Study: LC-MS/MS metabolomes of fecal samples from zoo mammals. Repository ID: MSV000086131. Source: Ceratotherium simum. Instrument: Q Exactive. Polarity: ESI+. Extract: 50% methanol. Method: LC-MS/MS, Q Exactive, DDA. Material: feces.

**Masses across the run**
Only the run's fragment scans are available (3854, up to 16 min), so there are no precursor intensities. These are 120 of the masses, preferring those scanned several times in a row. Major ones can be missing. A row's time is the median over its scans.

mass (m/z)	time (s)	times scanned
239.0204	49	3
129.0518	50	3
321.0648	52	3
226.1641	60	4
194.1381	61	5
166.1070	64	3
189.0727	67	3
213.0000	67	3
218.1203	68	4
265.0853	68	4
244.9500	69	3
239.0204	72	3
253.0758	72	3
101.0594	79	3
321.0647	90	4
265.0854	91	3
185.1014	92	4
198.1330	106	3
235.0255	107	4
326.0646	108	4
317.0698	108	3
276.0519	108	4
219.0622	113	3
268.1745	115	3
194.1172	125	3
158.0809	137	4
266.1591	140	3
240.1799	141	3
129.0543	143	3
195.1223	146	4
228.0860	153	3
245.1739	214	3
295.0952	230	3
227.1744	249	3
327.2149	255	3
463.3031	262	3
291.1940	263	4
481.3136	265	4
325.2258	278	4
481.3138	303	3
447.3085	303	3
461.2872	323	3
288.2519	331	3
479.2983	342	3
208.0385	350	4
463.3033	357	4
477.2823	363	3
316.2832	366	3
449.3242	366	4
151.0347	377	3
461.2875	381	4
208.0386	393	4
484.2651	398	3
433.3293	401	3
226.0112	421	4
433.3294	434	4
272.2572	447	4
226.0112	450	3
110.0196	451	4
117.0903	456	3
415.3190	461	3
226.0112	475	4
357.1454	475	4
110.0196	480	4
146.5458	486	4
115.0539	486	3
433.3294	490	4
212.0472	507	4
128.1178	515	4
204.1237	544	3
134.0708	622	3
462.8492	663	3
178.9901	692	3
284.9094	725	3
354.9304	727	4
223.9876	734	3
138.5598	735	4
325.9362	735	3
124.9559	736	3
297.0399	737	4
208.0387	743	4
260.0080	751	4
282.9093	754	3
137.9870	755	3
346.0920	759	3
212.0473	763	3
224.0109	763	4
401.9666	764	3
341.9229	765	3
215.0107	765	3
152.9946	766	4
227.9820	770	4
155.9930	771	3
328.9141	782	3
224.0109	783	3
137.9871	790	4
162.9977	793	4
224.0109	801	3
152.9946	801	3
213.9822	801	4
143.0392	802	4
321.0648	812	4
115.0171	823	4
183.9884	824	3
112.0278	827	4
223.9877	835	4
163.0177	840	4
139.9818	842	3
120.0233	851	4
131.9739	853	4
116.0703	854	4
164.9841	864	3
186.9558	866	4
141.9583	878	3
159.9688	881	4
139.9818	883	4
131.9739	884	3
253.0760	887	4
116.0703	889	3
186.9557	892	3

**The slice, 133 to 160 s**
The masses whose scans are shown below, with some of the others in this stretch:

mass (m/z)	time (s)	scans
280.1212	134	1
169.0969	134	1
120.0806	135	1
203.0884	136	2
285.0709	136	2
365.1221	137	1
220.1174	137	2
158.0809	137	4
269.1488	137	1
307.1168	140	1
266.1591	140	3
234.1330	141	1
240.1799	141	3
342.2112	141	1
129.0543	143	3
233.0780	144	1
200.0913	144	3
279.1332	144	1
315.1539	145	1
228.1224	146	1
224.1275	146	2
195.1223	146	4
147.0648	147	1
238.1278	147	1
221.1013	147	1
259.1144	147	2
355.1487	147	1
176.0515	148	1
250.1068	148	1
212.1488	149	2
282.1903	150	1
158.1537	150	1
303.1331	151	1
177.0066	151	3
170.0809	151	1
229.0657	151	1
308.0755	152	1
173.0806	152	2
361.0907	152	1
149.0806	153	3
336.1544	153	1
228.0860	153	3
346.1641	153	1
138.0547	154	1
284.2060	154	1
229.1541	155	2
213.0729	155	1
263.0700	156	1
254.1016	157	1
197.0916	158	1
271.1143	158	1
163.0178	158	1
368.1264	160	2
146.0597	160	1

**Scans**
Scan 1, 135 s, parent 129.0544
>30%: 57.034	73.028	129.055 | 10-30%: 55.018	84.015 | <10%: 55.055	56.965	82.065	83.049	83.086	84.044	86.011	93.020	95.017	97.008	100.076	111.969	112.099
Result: Ion formula C6H9O3+; adduct and structure open. Confidence 0.99.
Peaks:
- 55.018 C3H3O+ (C3H6O2 lost)
- 55.055 C4H7+ (C2H2O3 lost)
- 57.034 C3H5O+ (C3H4O2 lost)
- 73.028 C3H5O2+ (C3H4O lost)
- 83.049 C5H7O+ (CH2O2 lost)
- 129.055 C6H9O3+ precursor

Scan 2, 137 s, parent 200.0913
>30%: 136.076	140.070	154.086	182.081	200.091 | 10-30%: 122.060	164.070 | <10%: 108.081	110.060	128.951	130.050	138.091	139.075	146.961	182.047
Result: Ion formula C9H14NO4+; adduct and structure open. Confidence 0.96.
Peaks:
- 108.081 C7H10N+ (C2H4O4 lost)
- 122.060 C7H8NO+ (C2H6O3 lost)
- 136.076 C8H10NO+ (CH2O2 + H2O lost)
- 138.091 C8H12NO+ (CH2O3 lost)
- 139.075 C8H11O2+ (CH3NO2 lost)
- 140.070 C7H10NO2+ (C2H4O2 lost)
- 154.086 C8H12NO2+ (CH2O2 lost)
- 164.070 C9H10NO2+ (2 H2O lost)
- 182.081 C9H12NO3+ (H2O lost)
- 200.091 C9H14NO4+ precursor

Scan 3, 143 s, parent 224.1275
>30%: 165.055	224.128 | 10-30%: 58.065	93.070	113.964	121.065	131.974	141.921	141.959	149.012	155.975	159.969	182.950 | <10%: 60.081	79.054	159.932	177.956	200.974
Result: Tentative composition C12H18NO3+. This scan alone may not settle the call.

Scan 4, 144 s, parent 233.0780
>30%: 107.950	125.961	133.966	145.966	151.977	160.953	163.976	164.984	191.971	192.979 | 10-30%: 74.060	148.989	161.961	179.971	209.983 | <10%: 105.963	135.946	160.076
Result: Tentative composition C8H18KO5+. Another ion of the same compound would help confirm this. Much of the strong signal is not assigned to this ion.

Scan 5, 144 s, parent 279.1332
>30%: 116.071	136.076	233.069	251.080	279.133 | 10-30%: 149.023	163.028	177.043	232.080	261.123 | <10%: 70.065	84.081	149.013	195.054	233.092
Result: Ion C14H19N2O4+, likely [M+H]+ of C14H18N2O4; structure open. Confidence 0.94. Class: Carboxylic acids and derivatives.
Peaks:
- 70.065 C4H8N+
- 84.081 C5H10N+
- 116.071 C5H10NO2+
- 136.076 C8H10NO+
- 149.023 C8H5O3+
- 195.054 C12H7N2O+
- 233.069 C12H11NO4+•
- 261.123 C14H17N2O3+ (H2O lost)
- 279.133 C14H19N2O4+ precursor

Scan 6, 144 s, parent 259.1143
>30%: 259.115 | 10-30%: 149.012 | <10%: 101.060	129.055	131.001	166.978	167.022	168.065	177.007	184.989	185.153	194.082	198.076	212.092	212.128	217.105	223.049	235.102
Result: Tentative composition C10H20NaO6+. Another ion of the same compound would help confirm this.

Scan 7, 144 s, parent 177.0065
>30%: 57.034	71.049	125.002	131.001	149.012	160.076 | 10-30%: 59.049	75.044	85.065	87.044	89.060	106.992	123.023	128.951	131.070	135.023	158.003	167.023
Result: Likely calcium adduct ion: CaC5H8NO2Na+. Confidence 0.77.

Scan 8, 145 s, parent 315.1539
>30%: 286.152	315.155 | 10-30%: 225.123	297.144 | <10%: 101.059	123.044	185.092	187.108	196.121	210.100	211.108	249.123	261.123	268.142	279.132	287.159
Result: Ion C14H23N2O6+, likely [M+H]+ of C14H22N2O6; structure open. Confidence 0.91.
Peaks:
- 185.092 C8H13N2O3+
- 187.108 C8H15N2O3+
- 196.121 C10H16N2O2+•
- 211.108 C10H15N2O3+
- 225.123 C11H17N2O3+ (C3H6O3 lost)
- 249.123 C13H17N2O3+
- 261.123 C14H17N2O3+ (3 H2O lost)
- 268.142 C13H20N2O4+•
- 286.152 C13H22N2O5+•
- 287.159 C13H23N2O5+ (CO lost)
- 297.144 C14H21N2O5+ (H2O lost)
- 315.155 C14H23N2O6+ precursor

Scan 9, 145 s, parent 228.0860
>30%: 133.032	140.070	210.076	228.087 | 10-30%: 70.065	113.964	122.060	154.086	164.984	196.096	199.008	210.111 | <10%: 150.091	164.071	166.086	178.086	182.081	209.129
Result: Ion formula C10H14NO5+; adduct and structure open. Confidence 0.99.
Peaks:
- 70.065 C4H8N+
- 122.060 C7H8NO+
- 140.070 C7H10NO2+ (C3H4O3 lost)
- 150.091 C9H12NO+ (CH2O4 lost)
- 154.086 C8H12NO2+ (C2H2O3 lost)
- 164.071 C9H10NO2+ (CH2O2 + H2O lost)
- 166.086 C9H12NO2+ (CH2O3 lost)
- 182.081 C9H12NO3+ (CH2O2 lost)
- 210.076 C10H12NO4+ (H2O lost)
- 228.087 C10H14NO5+ precursor

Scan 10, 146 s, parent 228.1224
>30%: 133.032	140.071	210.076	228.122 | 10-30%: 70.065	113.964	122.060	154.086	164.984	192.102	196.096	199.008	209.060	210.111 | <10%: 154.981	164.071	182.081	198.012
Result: Ion formula C11H18NO4+; adduct and structure open. This scan alone may not settle the call.

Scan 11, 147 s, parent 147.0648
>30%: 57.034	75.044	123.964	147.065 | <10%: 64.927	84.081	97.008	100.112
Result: Ion C6H11O4+, likely [M+H]+ of C6H10O4; structure open. Confidence 0.73.
Peaks:
- 57.034 C3H5O+ (C3H6O3 lost)
- 75.044 C3H7O2+ (C3H4O2 lost)
- 147.065 C6H11O4+ precursor
Chance of each structure for C6H10O4 [M+H]+:
- 2-oxopropyl 2-hydroxypropanoate, CC(=O)COC(=O)C(C)O, p=0.05
- propanoyl propaneperoxoate, CCC(=O)OOC(=O)CC, p=0.04
- 3-oxopropyl 3-hydroxypropanoate, O=CCCOC(=O)CCO, p=0.04
- 3-oxopropyl 2-hydroxypropanoate, CC(O)C(=O)OCCC=O, p=0.03
- other, p=0.84

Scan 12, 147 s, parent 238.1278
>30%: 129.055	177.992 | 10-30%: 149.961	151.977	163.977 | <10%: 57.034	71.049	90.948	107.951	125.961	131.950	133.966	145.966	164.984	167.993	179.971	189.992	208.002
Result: Tentative composition C9H20NO6+. Another ion of the same compound would help confirm this. Much of the strong signal is not assigned to this ion.

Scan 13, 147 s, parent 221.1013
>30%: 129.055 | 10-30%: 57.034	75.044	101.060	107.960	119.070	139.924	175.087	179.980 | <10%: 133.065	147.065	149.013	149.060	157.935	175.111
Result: Ion C9H17O6+, likely [M+H]+ of C9H16O6; structure open. Confidence 0.85.
Peaks:
- 57.034 C3H5O+
- 75.044 C3H7O2+
- 101.060 C5H9O2+
- 119.070 C5H11O3+
- 129.055 C6H9O3+ (C3H8O3 lost)
- 147.065 C6H11O4+ (C3H6O2 lost)
- 149.060 C9H9O2+

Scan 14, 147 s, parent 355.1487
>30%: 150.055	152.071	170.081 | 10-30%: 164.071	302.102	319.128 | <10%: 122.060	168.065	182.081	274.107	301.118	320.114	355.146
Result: Ion C16H23N2O7+, likely [M+H]+ of C16H22N2O7; structure open. Confidence 0.76.
Peaks:
- 122.060 C7H8NO+
- 150.055 C8H8NO2+
- 152.071 C8H10NO2+
- 164.071 C9H10NO2+
- 168.065 C8H10NO3+
- 170.081 C8H12NO3+
- 182.081 C9H12NO3+
- 301.118 C16H17N2O4+ (3 H2O lost)
- 302.102 C16H16NO5+ (2 H2O + NH3 lost)
- 319.128 C16H19N2O5+ (2 H2O lost)
- 320.114 C16H18NO6+ (H2O + NH3 lost)
- 355.146 C16H23N2O7+ precursor

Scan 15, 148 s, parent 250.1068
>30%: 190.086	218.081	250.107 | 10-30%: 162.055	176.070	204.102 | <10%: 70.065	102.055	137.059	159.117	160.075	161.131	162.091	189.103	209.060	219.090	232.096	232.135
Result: Ion formula C13H16NO4+; adduct and structure open. Confidence 0.99.
Peaks:
- 70.065 C4H8N+
- 102.055 C4H8NO2+
- 137.059 C8H9O2+
- 159.117 C12H15+ (CHNO4 lost)
- 160.075 C10H10NO+ (C3H6O3 lost)
- 162.055 C9H8NO2+ (C4H8O2 lost)
- 162.091 C10H12NO+ (C3H4O3 lost)
- 176.070 C10H10NO2+ (C3H6O2 lost)
- 190.086 C11H12NO2+ (C2H4O2 lost)
- 204.102 C12H14NO2+ (CH2O2 lost)
- 218.081 C12H12NO3+ (CH4O lost)
- 232.096 C13H14NO3+ (H2O lost)
- 250.107 C13H16NO4+ precursor

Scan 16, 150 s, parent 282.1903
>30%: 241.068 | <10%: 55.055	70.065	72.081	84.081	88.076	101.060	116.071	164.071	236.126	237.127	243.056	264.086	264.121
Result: Tentative composition C12H28NO6+. This spectrum alone may not be enough to confirm it.

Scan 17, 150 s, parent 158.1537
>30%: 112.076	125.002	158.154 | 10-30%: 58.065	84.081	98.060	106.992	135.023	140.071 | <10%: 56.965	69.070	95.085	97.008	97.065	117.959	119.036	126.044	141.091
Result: Tentative composition C9H20NO+. Possibly formed in the source. Much of the strong signal is not assigned to this ion.

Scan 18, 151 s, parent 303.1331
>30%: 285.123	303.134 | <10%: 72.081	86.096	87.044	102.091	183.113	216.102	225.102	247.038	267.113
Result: Best formula C16H18N2O4 as [M+H]+; not identified further.
Peaks:
- 86.096 C5H12N+
- 102.091 C5H12NO+
- 216.102 C13H14NO2+ (C3H5NO2 lost)
- 267.113 C16H15N2O2+ (2 H2O lost)
- 285.123 C16H17N2O3+ (H2O lost)
- 303.134 C16H19N2O4+ precursor

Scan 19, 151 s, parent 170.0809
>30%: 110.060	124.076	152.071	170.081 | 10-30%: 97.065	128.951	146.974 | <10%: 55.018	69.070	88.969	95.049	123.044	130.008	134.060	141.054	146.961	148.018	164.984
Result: Ion formula C8H12NO3+; adduct and structure open. Confidence 0.98.
Peaks:
- 55.018 C3H3O+
- 69.070 C5H9+
- 95.049 C6H7O+ (C2H5NO2 lost)
- 97.065 C6H9O+ (C2H3NO2 lost)
- 110.060 C6H8NO+ (C2H4O2 lost)
- 123.044 C7H7O2+ (CH5NO lost)
- 124.076 C7H10NO+ (CH2O2 lost)
- 134.060 C8H8NO+ (2 H2O lost)
- 141.054 C7H9O3+ (CH3N lost)
- 152.071 C8H10NO2+ (H2O lost)
- 170.081 C8H12NO3+ precursor

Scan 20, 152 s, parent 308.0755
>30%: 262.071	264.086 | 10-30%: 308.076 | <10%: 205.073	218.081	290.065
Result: Ion C14H14NO7+, likely [M+H]+ of C14H13NO7; structure open. Confidence 0.89.
Peaks:
- 218.081 C12H12NO3+ (C2H2O4 lost)
- 262.071 C13H12NO5+ (CH2O2 lost)
- 264.086 C13H14NO5+ (CO2 lost)
- 290.065 C14H12NO6+ (H2O lost)
- 308.076 C14H14NO7+ precursor
Chance of each structure for C14H13NO7 [M+H]+:
- CCC1(O)C(=O)OCc2c1cc1n(c2=O)CC(C(=O)O)=C1O, p=0.10
- other, p=0.90

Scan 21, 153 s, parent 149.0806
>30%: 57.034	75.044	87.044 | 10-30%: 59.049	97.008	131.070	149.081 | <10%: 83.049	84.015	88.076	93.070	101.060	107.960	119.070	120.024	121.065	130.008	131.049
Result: Ion formula C6H13O4+; adduct and structure open. Confidence 0.99.
Peaks:
- 57.034 C3H5O+ (C3H8O3 lost)
- 59.049 C3H7O+ (C3H6O3 lost)
- 75.044 C3H7O2+ (C3H6O2 lost)
- 83.049 C5H7O+
- 87.044 C4H7O2+ (C2H6O2 lost)
- 101.060 C5H9O2+ (CH4O2 lost)
- 119.070 C5H11O3+ (CH2O lost)
- 131.070 C6H11O3+ (H2O lost)
- 149.081 C6H13O4+ precursor

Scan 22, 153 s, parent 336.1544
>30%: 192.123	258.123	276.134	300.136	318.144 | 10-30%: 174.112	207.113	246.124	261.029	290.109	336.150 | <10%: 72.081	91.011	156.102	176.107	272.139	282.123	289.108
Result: Ion C16H22N3O5+, likely [M+H]+ of C16H21N3O5; structure open. Confidence 0.79.
Peaks:
- 72.081 C4H10N+
- 156.102 C8H14NO2+
- 174.112 C8H16NO3+
- 176.107 C11H14NO+
- 192.123 C8H18NO4+
- 207.113 C11H15N2O2+
- 246.124 C13H16N3O2+ (C3H6O3 lost)
- 258.123 C14H16N3O2+ (C2H6O3 lost)
- 272.139 C15H18N3O2+ (CH2O2 + H2O lost)
- 276.134 C14H18N3O3+ (C2H4O2 lost)
- 282.123 C16H16N3O2+ (3 H2O lost)
- 318.144 C16H20N3O4+ (H2O lost)

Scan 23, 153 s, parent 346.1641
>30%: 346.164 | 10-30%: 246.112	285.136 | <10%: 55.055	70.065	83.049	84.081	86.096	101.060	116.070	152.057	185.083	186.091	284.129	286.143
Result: The ion is best explained as C19H24NO5+.
Peaks:
- 55.055 C4H7+
- 70.065 C4H8N+
- 83.049 C5H7O+
- 86.096 C5H12N+
- 101.060 C5H9O2+
- 116.070 C5H10NO2+
- 186.091 C12H12NO+
- 246.112 C14H16NO3+
- 284.129 C17H18NO3+ (C2H6O2 lost)
- 285.136 C17H19NO3+•
- 286.143 C17H20NO3+ (C2H4O2 lost)
- 346.164 C19H24NO5+ precursor

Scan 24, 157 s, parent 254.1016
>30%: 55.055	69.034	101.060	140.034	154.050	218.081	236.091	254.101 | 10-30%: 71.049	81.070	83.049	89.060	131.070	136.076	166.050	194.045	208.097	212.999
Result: Ion C12H16NO5+, likely [M+H]+ of C12H15NO5; structure open. Confidence 0.94.
Peaks:
- 55.055 C4H7+
- 69.034 C4H5O+
- 71.049 C4H7O+
- 81.070 C6H9+
- 83.049 C5H7O+
- 89.060 C4H9O2+
- 101.060 C5H9O2+
- 131.070 C6H11O3+
- 136.076 C8H10NO+
- 140.034 C6H6NO3+
- 154.050 C7H8NO3+
- 166.050 C8H8NO3+ (C4H8O2 lost)
- 194.045 C9H8NO4+ (C3H8O lost)
- 208.097 C11H14NO3+ (CH2O2 lost)
- 218.081 C12H12NO3+ (2 H2O lost)
- 236.091 C12H14NO4+ (H2O lost)
- 254.101 C12H16NO5+ precursor

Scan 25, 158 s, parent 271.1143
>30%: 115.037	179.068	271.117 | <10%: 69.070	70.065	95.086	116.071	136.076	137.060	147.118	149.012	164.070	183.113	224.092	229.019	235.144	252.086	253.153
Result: Ion C11H20NaO6+, likely [M+Na]+ of C11H20O6; structure open. Confidence 0.94.
Peaks:
- 69.070 C5H9+
- 95.086 C7H11+
- 115.037 C3H8NaO3+
- 137.060 C8H9O2+
- 179.068 C8H12NaO3+ (C3H8O3 lost)
- 271.117 C11H20NaO6+ precursor

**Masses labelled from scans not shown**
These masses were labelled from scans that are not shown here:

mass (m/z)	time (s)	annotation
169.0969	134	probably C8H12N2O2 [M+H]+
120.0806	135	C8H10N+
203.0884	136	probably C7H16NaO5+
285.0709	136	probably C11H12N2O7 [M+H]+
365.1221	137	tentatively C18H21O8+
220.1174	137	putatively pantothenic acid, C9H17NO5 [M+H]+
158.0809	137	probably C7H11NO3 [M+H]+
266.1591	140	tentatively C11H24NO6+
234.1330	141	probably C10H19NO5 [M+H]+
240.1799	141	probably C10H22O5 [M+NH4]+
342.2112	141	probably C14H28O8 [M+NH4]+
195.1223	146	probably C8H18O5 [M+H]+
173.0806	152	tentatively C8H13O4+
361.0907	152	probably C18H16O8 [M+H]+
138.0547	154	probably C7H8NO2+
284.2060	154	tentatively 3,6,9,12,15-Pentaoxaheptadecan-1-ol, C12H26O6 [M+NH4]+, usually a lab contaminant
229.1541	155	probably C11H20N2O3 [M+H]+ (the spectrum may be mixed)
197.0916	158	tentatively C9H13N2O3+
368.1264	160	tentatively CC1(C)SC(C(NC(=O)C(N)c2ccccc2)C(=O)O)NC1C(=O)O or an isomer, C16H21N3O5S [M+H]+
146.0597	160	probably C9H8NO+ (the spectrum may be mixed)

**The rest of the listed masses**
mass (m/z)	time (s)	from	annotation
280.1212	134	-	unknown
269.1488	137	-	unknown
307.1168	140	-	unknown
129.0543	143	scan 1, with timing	probably [M+H-H2O]+ of the molecule that gives 147.0648 (C6H10O4)
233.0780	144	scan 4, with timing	probably [M+K]+ of the molecule that gives 195.1223 (C8H18O5)
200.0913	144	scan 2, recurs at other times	C9H14NO4+ (perhaps background, or a peak's tail)
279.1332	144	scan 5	probably C14H18N2O4 [M+H]+
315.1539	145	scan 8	probably C14H22N2O6 [M+H]+
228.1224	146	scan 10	probably C11H18NO4+
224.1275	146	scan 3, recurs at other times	tentatively C12H18NO3+ (perhaps background, or a peak's tail)
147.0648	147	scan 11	probably C6H10O4 [M+H]+
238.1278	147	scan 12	tentatively C9H20NO6+ (the spectrum may be mixed)
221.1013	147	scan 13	probably C9H16O6 [M+H]+
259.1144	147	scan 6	tentatively C10H20NaO6+
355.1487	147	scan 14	probably C16H22N2O7 [M+H]+
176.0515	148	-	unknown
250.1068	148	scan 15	C13H16NO4+
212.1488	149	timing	probably [M+NH4]+ of the molecule that gives 195.1223 (C8H18O5)
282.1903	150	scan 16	tentatively C12H28NO6+
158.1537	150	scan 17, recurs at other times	tentatively C9H20NO+ (the spectrum may be mixed) (perhaps background, or a peak's tail)
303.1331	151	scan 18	probably C16H18N2O4 [M+H]+
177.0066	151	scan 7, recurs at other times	probably a calcium adduct ion (perhaps background, or a peak's tail)
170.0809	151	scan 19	C8H12NO3+
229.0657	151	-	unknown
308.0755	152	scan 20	probably C14H13NO7 [M+H]+
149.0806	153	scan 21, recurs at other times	C6H13O4+ (perhaps background, or a peak's tail)
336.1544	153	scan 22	probably C16H21N3O5 [M+H]+
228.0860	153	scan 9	C10H14NO5+
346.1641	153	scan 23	C19H24NO5+
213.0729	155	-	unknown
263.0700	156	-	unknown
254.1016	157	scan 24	probably C12H15NO5 [M+H]+
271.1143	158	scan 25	probably C11H20O6 [M+Na]+
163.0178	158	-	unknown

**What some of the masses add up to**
- At 146 s, 3 masses probably come from one molecule, C8H18O5: 195.1223 [M+H]+, 212.1488 [M+NH4]+ and 233.0780 [M+K]+.
- At 147 s, 2 masses probably come from one molecule, C6H10O4: 147.0648 [M+H]+ and 129.0543 [M+H-H2O]+.